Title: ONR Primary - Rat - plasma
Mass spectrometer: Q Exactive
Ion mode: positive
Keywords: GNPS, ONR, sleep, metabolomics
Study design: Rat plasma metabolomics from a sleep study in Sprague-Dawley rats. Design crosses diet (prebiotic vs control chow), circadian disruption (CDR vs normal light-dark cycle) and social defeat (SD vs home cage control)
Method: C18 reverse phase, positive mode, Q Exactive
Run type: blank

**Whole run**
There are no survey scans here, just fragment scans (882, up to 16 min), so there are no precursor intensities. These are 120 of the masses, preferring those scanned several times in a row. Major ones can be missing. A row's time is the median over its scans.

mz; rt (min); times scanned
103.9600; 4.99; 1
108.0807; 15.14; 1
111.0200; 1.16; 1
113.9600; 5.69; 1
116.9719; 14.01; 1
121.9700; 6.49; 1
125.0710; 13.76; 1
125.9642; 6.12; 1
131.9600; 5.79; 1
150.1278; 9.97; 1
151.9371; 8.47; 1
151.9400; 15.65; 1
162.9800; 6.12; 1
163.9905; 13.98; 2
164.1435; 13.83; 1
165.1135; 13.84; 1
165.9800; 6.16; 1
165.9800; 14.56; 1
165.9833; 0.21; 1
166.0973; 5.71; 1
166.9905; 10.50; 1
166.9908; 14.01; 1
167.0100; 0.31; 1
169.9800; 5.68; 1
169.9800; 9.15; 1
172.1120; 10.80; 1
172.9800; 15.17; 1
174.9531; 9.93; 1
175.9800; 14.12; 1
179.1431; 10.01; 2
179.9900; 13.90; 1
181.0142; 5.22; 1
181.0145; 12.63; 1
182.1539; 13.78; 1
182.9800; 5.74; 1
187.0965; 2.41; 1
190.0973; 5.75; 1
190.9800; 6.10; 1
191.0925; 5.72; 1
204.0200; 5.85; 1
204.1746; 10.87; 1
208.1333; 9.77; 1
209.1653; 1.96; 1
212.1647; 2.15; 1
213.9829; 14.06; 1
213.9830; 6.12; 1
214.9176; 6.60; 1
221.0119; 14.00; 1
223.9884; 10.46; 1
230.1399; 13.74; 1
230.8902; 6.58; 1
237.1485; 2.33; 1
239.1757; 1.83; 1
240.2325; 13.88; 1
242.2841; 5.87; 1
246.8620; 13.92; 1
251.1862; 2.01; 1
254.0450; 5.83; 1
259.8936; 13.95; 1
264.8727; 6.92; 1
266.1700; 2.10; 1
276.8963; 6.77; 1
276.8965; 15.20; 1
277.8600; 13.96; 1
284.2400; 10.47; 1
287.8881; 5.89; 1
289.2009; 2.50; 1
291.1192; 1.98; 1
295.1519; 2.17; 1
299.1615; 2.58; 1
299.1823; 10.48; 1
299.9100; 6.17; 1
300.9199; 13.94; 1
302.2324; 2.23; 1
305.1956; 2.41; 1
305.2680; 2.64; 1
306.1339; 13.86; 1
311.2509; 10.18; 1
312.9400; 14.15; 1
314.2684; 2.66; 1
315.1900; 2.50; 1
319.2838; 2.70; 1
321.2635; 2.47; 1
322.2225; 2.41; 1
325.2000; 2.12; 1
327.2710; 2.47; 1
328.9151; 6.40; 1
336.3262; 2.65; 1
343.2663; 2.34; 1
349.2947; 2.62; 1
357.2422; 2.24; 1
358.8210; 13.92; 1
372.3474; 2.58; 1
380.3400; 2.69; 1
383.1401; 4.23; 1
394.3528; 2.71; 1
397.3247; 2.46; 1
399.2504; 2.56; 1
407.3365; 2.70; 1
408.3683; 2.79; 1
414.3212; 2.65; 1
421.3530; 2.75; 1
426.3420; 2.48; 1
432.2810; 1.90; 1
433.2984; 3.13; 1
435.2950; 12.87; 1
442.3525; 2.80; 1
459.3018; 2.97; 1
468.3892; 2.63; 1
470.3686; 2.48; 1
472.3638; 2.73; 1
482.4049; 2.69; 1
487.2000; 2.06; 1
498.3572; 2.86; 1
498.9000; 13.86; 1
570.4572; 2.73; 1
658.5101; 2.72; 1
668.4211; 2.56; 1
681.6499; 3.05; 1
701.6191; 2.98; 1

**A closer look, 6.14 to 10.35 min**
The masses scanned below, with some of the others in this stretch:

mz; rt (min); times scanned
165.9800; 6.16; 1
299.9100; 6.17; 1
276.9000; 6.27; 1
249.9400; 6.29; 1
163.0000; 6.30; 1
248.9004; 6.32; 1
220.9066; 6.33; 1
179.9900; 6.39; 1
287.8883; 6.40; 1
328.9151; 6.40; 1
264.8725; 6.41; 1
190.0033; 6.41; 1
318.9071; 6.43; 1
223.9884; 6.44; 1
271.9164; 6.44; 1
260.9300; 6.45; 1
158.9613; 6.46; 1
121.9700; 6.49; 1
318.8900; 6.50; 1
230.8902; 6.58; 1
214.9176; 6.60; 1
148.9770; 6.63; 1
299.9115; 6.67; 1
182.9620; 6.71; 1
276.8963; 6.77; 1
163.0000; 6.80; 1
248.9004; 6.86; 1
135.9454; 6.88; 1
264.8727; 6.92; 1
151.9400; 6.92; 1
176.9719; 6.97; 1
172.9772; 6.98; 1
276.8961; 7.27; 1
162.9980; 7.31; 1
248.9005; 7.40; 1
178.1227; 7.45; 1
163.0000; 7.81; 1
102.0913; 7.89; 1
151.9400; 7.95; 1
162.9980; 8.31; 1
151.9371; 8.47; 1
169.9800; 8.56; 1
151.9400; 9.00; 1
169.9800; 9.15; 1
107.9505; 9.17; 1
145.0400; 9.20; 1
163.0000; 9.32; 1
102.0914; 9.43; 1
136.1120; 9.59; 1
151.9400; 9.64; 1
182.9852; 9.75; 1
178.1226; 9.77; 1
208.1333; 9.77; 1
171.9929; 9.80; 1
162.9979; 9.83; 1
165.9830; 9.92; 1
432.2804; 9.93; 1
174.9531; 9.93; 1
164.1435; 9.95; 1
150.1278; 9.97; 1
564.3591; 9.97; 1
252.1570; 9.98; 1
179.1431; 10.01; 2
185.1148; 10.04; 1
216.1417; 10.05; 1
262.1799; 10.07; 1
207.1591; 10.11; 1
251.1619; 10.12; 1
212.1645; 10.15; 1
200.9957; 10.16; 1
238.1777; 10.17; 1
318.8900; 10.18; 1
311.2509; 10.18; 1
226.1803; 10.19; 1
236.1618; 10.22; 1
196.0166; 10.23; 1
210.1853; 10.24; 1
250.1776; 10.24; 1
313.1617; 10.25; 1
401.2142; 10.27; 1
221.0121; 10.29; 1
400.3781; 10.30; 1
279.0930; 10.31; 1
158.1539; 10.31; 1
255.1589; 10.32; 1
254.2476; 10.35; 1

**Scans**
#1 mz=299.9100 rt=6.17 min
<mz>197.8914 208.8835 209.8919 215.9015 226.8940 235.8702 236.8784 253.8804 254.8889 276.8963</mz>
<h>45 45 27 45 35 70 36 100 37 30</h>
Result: Reads as inorganic or metal-containing ion. Confidence 0.80.

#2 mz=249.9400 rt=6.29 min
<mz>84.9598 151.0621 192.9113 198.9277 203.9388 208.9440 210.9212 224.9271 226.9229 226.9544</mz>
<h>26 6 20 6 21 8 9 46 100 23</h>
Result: Reads as inorganic or metal-containing ion. Confidence 0.80.

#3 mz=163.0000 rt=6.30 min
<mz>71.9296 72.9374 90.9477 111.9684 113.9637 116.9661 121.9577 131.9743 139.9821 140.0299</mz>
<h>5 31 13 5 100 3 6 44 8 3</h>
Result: Reads as inorganic or metal-containing ion. Confidence 0.80.

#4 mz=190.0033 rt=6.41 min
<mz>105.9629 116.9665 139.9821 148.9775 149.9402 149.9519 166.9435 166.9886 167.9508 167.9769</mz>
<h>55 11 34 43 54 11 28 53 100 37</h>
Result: Reads as inorganic or metal-containing ion. Confidence 0.80.

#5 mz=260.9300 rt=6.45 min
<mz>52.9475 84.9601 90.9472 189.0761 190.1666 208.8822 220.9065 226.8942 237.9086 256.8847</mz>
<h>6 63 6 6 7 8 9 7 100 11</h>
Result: Reads as inorganic or metal-containing ion. Confidence 0.80.

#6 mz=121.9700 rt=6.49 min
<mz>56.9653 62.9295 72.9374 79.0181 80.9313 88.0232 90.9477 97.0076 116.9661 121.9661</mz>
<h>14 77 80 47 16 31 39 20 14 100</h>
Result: Reads as inorganic or metal-containing ion. Confidence 0.80.

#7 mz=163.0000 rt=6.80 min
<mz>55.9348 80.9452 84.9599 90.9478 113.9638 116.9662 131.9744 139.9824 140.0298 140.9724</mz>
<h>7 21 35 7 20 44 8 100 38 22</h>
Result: Reads as inorganic or metal-containing ion. Confidence 0.80.

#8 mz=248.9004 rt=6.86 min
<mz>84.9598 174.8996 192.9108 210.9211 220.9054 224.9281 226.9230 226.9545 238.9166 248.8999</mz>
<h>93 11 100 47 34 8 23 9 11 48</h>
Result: Reads as inorganic or metal-containing ion. Confidence 0.80.

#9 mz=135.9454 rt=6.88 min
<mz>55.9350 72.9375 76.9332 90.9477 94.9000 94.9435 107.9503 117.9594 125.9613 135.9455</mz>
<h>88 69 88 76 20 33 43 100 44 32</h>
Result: Reads as inorganic or metal-containing ion. Confidence 0.80.

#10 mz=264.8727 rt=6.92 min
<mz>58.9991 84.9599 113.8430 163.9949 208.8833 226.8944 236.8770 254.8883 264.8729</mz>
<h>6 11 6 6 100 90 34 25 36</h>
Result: Reads as inorganic or metal-containing ion. Confidence 0.80.

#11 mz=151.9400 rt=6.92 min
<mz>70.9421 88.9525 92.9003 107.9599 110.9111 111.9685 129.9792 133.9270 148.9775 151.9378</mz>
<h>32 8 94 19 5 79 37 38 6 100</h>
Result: Reads as inorganic or metal-containing ion. Confidence 0.80.

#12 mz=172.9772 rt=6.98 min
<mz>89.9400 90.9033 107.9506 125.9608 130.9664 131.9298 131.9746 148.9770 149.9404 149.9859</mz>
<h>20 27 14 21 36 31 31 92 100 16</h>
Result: Reads as inorganic or metal-containing ion. Confidence 0.80.

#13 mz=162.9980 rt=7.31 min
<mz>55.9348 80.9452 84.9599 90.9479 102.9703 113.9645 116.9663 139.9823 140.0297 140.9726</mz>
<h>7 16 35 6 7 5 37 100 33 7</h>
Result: Reads as inorganic or metal-containing ion. Confidence 0.80.

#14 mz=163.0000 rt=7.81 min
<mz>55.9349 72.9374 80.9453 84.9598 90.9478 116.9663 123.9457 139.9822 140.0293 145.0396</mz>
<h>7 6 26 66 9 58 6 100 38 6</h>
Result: Reads as inorganic or metal-containing ion. Confidence 0.80.

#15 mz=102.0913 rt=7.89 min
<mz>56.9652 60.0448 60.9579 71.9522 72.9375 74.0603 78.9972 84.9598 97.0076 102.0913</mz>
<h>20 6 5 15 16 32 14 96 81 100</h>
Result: Composition C5H12NO+; not identified further. Much of the strong signal is not assigned to this ion.

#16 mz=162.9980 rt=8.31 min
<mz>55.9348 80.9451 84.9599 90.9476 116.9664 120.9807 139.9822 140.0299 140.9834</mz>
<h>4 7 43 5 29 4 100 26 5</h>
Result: Reads as inorganic or metal-containing ion. Confidence 0.80.

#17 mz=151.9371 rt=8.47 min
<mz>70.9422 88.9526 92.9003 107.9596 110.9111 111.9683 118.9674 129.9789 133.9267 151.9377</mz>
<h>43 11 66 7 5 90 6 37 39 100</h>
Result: Reads as inorganic or metal-containing ion. Confidence 0.80.

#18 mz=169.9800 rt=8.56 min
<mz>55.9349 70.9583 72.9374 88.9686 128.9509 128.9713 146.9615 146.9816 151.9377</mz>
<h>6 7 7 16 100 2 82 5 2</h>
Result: Reads as inorganic or metal-containing ion. Confidence 0.80.

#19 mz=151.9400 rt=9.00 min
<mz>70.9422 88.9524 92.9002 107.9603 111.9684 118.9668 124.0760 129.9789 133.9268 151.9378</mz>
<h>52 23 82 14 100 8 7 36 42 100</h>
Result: Reads as inorganic or metal-containing ion. Confidence 0.80.

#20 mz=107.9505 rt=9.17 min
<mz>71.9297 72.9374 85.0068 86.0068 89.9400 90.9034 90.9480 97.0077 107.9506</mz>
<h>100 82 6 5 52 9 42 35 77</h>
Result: Reads as inorganic or metal-containing ion. Confidence 0.80.

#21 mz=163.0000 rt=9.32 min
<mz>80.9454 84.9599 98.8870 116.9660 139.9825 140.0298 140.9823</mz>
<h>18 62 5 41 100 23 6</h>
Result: Reads as inorganic or metal-containing ion. Confidence 0.80.

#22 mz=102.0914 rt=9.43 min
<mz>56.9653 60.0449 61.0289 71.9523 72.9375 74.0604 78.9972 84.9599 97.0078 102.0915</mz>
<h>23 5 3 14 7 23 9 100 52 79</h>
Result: Composition C5H12NO+; not identified further. Much of the strong signal is not assigned to this ion.

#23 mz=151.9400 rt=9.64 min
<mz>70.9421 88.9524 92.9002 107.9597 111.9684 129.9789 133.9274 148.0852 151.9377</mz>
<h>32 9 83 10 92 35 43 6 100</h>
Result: Reads as inorganic or metal-containing ion. Confidence 0.80.

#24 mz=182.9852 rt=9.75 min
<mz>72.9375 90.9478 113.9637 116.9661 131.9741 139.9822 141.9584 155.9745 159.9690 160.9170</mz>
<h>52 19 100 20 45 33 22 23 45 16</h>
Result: Reads as inorganic or metal-containing ion. Confidence 0.80.

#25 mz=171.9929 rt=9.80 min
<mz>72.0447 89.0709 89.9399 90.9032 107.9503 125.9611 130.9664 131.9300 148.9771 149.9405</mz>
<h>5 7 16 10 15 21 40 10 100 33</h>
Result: Reads as inorganic or metal-containing ion. Confidence 0.80.

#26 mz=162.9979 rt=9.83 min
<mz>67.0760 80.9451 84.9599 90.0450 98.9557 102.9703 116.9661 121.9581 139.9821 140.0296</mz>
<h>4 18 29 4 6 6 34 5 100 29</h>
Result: Reads as inorganic or metal-containing ion. Confidence 0.80.

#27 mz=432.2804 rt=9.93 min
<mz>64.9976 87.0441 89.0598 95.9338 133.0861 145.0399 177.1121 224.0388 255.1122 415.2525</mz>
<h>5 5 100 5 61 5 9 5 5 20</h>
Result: Nonaethylene glycol, OCCOCCOCCOCCOCCOCCOCCOCCOCCO or a close isomer (C18H38O10, [M+NH4]+). Confidence 0.92. Likely class: Organooxygen compounds.
Peak assignments:
  415.2525 = C18H39O10+
  177.1121 = C8H17O4+
  133.0861 = C6H13O3+
  89.0598 = C4H9O2+
  87.0441 = C4H7O2+
Candidates for C18H38O10 [M+NH4]+, with the chance of each:
  Nonaethylene glycol, OCCOCCOCCOCCOCCOCCOCCOCCOCCO (43%)
  other (57%)

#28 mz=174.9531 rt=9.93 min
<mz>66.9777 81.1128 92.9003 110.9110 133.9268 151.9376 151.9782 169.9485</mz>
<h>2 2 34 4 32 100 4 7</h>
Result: Reads as inorganic or metal-containing ion. Confidence 0.80.

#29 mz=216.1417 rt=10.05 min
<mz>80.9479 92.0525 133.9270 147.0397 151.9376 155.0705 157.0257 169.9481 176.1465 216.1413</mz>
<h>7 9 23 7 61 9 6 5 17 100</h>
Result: Formula: undetermined. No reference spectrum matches.

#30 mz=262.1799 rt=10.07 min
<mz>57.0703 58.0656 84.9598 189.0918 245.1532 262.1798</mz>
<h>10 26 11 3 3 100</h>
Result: Composition C16H24NO2+; not identified further. Confidence 0.98.
Peak assignments:
  262.1798 = C16H24NO2+ precursor
  245.1532 = C16H21O2+
  189.0918 = C12H13O2+
  58.0656 = C3H8N+
  57.0703 = C4H9+

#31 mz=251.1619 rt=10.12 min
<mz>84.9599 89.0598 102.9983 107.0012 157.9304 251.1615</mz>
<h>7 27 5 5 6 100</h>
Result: Ion formula probably C13H24NaO3+. Confidence 0.54.
Candidates for C13H24O3 [M+Na]+, with the chance of each:
  CC1CCC(C(C)C)C2(C1)OCC(CO)O2 (28%)
  other (72%)

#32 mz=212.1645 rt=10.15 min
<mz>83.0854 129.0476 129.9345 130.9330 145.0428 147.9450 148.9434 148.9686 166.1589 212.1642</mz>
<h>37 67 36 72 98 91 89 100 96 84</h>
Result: Ion formula probably C12H22NO2+. Much of the strong signal is not assigned to this ion.

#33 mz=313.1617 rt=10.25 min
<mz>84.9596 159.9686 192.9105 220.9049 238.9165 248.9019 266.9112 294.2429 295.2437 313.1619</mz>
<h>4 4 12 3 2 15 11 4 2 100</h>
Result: Formula: undetermined. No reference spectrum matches.

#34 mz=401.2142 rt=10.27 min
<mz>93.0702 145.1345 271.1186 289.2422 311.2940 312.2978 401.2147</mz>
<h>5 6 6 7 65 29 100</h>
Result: By mass alone: 145.1345 C7H17N2O+, 93.0702 C7H9+. Formula: undetermined. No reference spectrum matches.

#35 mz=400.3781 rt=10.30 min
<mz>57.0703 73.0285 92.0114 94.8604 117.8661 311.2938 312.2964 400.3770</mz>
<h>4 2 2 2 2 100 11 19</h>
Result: Composition C24H50NO3+; not identified further. Confidence 0.98.
Peak assignments:
  400.3770 = C24H50NO3+ precursor
  311.2938 = C20H39O2+
Candidates for C24H50NO3 [M]+, with the chance of each:
  2-hydroxyethyl-dimethyl-(2-octadecanoyloxyethyl)azanium, CCCCCCCCCCCCCCCCCC(=O)OCC[N+](C)(C)CCO (42%)
  other (58%)

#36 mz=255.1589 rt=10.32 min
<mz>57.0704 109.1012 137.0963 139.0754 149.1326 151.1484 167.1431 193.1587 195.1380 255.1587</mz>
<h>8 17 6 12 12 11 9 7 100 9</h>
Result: Composition C14H23O4+; not identified further. Confidence 0.99.
Peak assignments:
  255.1587 = C14H23O4+ precursor
  195.1380 = C12H19O2+
  193.1587 = C13H21O+
  167.1431 = C11H19O+
  151.1484 = C11H19+
  149.1326 = C11H17+
  139.0754 = C8H11O2+
  137.0963 = C9H13O+
  109.1012 = C8H13+
  57.0704 = C4H9+

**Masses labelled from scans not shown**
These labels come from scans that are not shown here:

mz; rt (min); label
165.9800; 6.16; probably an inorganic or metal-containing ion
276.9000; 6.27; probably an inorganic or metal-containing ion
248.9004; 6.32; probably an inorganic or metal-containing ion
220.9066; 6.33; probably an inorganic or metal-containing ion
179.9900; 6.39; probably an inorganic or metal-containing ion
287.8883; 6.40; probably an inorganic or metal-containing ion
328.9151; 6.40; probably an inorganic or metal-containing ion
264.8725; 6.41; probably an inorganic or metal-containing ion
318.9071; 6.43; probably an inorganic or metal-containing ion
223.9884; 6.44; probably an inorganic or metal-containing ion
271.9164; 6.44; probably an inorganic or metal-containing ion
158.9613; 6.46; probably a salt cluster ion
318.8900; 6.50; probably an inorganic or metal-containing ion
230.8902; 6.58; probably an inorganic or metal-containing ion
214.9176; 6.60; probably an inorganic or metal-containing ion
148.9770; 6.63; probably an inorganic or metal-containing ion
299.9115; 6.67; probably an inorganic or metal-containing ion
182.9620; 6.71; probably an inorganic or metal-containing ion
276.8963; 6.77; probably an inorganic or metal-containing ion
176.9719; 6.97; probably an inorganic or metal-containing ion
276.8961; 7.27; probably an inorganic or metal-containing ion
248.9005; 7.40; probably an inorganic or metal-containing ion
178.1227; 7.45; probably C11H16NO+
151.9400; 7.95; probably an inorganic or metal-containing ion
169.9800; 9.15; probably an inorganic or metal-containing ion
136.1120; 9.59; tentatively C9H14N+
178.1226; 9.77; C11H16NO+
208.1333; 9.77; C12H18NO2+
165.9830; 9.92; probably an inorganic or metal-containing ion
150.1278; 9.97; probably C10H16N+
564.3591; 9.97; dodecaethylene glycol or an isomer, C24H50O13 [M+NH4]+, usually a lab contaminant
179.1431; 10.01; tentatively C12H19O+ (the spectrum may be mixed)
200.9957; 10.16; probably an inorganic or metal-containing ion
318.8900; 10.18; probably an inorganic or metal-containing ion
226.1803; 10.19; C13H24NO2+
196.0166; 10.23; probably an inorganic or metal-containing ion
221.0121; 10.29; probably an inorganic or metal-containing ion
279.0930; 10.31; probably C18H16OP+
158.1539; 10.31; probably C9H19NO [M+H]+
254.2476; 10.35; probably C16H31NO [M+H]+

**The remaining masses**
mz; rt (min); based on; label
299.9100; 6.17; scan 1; probably an inorganic or metal-containing ion
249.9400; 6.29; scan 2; probably an inorganic or metal-containing ion
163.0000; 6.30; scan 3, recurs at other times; probably an inorganic or metal-containing ion (perhaps background, or a peak's tail)
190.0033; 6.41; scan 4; probably an inorganic or metal-containing ion
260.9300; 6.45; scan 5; probably an inorganic or metal-containing ion
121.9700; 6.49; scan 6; probably an inorganic or metal-containing ion
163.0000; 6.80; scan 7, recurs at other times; probably an inorganic or metal-containing ion (perhaps background, or a peak's tail)
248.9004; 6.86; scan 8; probably an inorganic or metal-containing ion
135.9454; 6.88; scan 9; probably an inorganic or metal-containing ion
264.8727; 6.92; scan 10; probably an inorganic or metal-containing ion
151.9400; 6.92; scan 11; probably an inorganic or metal-containing ion
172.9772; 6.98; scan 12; probably an inorganic or metal-containing ion
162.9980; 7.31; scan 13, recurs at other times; probably an inorganic or metal-containing ion (perhaps background, or a peak's tail)
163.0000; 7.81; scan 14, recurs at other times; probably an inorganic or metal-containing ion (perhaps background, or a peak's tail)
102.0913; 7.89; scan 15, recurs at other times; probably C5H12NO+ (the spectrum may be mixed) (perhaps background, or a peak's tail)
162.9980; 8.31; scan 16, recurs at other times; probably an inorganic or metal-containing ion (perhaps background, or a peak's tail)
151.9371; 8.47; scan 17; probably an inorganic or metal-containing ion
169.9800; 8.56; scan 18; probably an inorganic or metal-containing ion
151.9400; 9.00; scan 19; probably an inorganic or metal-containing ion
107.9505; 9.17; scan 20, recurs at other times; probably an inorganic or metal-containing ion (perhaps background, or a peak's tail)
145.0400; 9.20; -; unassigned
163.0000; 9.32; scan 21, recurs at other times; probably an inorganic or metal-containing ion (perhaps background, or a peak's tail)
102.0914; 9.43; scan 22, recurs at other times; probably C5H12NO+ (the spectrum may be mixed) (perhaps background, or a peak's tail)
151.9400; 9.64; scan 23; probably an inorganic or metal-containing ion
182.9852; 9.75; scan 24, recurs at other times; probably an inorganic or metal-containing ion (perhaps background, or a peak's tail)
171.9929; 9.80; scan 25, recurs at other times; probably an inorganic or metal-containing ion (perhaps background, or a peak's tail)
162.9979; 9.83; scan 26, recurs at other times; probably an inorganic or metal-containing ion (perhaps background, or a peak's tail)
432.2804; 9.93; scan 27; Nonaethylene glycol or an isomer, C18H38O10 [M+NH4]+, usually a lab contaminant
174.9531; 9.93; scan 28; probably an inorganic or metal-containing ion
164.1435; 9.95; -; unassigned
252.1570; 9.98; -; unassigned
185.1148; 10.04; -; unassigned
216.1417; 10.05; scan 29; unassigned
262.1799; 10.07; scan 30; C16H24NO2+
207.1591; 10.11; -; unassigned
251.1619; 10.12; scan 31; tentatively C13H24NaO3+
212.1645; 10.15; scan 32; tentatively C12H22NO2+ (the spectrum may be mixed)
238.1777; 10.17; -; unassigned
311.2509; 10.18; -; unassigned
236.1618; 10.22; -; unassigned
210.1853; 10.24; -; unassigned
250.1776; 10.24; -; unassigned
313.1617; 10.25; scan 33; unassigned
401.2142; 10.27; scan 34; unassigned
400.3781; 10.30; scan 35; C24H50NO3+
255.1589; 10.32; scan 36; C14H23O4+